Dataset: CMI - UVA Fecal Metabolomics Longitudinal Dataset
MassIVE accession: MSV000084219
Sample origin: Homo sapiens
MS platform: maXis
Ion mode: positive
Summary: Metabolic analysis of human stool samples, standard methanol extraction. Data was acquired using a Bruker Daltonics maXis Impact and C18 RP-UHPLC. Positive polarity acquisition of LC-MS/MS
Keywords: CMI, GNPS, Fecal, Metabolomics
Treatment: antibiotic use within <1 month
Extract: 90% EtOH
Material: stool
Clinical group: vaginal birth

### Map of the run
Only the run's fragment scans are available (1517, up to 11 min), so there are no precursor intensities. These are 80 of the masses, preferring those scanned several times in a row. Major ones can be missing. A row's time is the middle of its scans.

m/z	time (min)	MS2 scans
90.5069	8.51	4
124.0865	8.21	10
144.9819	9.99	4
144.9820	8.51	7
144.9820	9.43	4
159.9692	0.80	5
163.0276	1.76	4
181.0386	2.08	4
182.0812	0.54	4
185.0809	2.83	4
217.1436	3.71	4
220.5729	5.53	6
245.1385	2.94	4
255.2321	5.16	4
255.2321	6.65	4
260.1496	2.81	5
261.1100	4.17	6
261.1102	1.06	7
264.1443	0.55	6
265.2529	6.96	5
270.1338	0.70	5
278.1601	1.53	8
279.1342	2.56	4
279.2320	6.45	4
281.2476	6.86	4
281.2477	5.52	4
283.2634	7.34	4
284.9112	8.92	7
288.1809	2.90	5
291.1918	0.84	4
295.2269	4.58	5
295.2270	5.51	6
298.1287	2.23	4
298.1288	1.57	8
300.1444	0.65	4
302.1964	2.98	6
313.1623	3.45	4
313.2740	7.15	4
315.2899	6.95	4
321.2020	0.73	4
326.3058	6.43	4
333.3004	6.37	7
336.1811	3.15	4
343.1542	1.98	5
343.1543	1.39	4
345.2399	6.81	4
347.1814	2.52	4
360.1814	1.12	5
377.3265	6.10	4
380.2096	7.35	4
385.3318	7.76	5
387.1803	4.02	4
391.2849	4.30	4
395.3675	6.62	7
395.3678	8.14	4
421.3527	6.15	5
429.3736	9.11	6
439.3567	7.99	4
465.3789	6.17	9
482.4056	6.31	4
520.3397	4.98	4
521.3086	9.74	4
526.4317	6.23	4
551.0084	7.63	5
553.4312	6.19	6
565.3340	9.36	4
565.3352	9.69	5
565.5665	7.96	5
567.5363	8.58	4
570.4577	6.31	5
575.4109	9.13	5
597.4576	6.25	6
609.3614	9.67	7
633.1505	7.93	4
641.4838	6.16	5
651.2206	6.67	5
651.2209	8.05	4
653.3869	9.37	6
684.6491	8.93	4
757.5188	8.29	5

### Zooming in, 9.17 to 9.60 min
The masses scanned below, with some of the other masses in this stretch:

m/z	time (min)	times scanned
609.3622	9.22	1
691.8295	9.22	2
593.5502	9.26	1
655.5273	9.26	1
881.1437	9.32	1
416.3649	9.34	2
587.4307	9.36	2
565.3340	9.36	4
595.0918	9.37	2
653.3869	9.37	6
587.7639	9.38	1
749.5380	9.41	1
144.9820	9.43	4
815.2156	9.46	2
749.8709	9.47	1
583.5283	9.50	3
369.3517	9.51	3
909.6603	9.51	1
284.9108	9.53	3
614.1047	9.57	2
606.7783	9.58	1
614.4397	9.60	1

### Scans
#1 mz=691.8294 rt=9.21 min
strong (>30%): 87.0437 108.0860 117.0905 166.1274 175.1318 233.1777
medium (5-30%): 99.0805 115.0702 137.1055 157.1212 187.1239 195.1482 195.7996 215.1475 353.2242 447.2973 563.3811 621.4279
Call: By mass alone: 117.0905 C6H13O2+, 99.0805 C6H11O+, 87.0437 C4H7O2+. No confident formula. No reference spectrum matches.

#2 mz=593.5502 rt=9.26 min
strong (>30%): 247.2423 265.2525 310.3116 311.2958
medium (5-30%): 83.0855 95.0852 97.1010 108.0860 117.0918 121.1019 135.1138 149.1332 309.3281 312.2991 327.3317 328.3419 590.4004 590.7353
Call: The ion is C38H73O4+. This scan alone may not settle the call.

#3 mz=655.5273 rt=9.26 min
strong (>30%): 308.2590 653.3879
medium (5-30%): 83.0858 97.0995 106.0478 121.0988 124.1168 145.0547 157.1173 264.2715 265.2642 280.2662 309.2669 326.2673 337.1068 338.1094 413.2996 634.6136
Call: The ion is C37H71N2O7+. This scan alone may not settle the call. Much of the strong signal is not assigned to this ion.

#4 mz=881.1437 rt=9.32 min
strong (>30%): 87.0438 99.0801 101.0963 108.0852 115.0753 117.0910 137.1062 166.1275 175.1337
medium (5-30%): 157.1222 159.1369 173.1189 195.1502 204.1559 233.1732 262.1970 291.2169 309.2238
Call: By mass alone: 157.1222 C9H17O2+, 117.0910 C6H13O2+, 115.0753 C6H11O2+, 101.0963 C6H13O+, 99.0801 C6H11O+, 87.0438 C4H7O2+. No confident formula. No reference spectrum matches.

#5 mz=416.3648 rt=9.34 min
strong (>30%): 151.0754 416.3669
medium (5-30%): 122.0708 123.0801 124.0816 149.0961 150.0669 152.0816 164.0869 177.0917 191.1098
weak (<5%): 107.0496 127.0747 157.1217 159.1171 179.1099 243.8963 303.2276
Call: By mass alone: 151.0754 C9H11O2+, 149.0961 C10H13O+, 123.0801 C8H11O+, 122.0708 C6H8N3+. No confident formula. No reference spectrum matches.

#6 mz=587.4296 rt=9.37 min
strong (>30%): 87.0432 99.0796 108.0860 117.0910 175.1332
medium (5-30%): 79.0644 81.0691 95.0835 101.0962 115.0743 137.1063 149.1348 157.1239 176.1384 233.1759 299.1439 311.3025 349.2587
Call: By mass alone: 117.0910 C6H13O2+, 101.0962 C6H13O+. No confident formula. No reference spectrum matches.

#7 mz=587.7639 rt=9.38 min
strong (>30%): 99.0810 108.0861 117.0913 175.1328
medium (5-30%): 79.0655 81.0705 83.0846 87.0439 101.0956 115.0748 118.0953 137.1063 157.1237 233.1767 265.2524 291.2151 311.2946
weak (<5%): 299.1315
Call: By mass alone: 115.0748 C6H11O2+, 101.0956 C6H13O+, 87.0439 C4H7O2+. No confident formula. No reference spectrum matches.

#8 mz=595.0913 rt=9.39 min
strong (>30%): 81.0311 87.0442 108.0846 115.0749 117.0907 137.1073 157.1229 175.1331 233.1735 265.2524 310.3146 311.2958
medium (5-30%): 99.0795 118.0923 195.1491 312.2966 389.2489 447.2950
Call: By mass alone: 137.1073 C8H13N2+, 117.0907 C6H13O2+, 115.0749 C6H11O2+, 87.0442 C4H7O2+. No confident formula. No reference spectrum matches.

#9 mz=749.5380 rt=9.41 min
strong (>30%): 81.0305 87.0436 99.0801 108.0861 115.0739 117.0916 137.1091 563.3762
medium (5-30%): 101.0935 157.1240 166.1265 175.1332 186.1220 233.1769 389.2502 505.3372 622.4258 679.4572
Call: By mass alone: 99.0801 C6H11O+, 87.0436 C4H7O2+. No confident formula. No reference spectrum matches.

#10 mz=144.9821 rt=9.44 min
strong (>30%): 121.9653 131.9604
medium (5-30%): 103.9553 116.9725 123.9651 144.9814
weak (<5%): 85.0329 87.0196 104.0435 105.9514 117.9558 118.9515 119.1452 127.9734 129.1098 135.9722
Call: Likely inorganic or metal-containing ion. Estimated probability 0.80.

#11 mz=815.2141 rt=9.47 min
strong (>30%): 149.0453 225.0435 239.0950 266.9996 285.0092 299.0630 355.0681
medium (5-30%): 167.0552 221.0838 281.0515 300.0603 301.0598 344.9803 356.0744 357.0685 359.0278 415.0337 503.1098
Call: By mass alone: 149.0453 C6H5N4O+. No confident formula. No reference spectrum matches.

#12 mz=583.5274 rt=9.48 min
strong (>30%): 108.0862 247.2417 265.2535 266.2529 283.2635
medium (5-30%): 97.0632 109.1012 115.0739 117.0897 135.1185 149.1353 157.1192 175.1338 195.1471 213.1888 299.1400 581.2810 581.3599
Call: Tentative composition C36H71O5+. This scan alone may not settle the call.

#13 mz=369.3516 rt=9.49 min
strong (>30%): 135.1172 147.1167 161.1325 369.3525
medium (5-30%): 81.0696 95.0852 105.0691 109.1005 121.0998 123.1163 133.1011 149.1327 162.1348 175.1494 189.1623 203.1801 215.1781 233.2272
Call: Tentatively 5-beta-cholestan-3-beta,6-beta-diol, CC(C)CCCC(C)C1CCC2C3CC(O)C4CC(O)CCC4(C)C3CCC12C or a related isomer (C27H48O2, [M+H-2H2O]+). Estimated probability 0.67. Class: Steroids and steroid derivatives.
Fragment ions:
- 369.3525: C27H45+ precursor
- 215.1781: C16H23+
- 161.1325: C12H17+
- 149.1327: C11H17+
- 147.1167: C11H15+
- 135.1172: C10H15+
- 133.1011: C10H13+
- 123.1163: C9H15+
- 109.1005: C8H13+
- 105.0691: C8H9+
- 95.0852: C7H11+
- 81.0696: C6H9+

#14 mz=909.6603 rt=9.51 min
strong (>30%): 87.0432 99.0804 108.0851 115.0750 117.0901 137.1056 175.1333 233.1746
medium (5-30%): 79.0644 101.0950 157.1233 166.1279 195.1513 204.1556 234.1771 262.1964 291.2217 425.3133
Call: By mass alone: 115.0750 C6H11O2+, 99.0804 C6H11O+. No confident formula. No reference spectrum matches.

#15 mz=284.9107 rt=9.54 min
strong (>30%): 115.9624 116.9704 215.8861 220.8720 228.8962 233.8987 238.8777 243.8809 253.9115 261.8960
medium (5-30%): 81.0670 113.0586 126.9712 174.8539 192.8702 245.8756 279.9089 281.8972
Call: Likely inorganic or metal-containing ion. Estimated probability 0.65.

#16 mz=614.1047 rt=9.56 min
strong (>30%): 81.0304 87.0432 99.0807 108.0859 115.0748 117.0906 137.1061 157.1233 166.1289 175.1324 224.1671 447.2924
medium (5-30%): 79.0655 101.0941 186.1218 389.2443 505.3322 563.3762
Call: By mass alone: 117.0906 C6H13O2+, 115.0748 C6H11O2+, 99.0807 C6H11O+. No confident formula. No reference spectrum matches.

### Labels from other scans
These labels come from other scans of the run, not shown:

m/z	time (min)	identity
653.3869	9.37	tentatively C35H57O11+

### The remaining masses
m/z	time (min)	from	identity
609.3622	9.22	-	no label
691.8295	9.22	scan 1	no label
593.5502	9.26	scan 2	probably C38H73O4+
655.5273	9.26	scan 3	probably C37H71N2O7+ (the spectrum may be mixed)
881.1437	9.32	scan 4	no label
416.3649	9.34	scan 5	no label
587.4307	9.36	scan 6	no label
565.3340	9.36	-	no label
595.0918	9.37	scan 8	no label
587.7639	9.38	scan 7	no label
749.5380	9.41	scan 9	no label
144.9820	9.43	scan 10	probably an inorganic or metal-containing ion
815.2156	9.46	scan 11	no label
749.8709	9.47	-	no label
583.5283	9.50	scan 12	tentatively C36H71O5+
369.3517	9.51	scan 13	tentatively 5-beta-cholestan-3-beta,6-beta-diol or an isomer, C27H48O2 [M+H-2H2O]+
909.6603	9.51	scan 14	no label
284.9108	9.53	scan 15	probably an inorganic or metal-containing ion
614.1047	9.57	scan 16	no label
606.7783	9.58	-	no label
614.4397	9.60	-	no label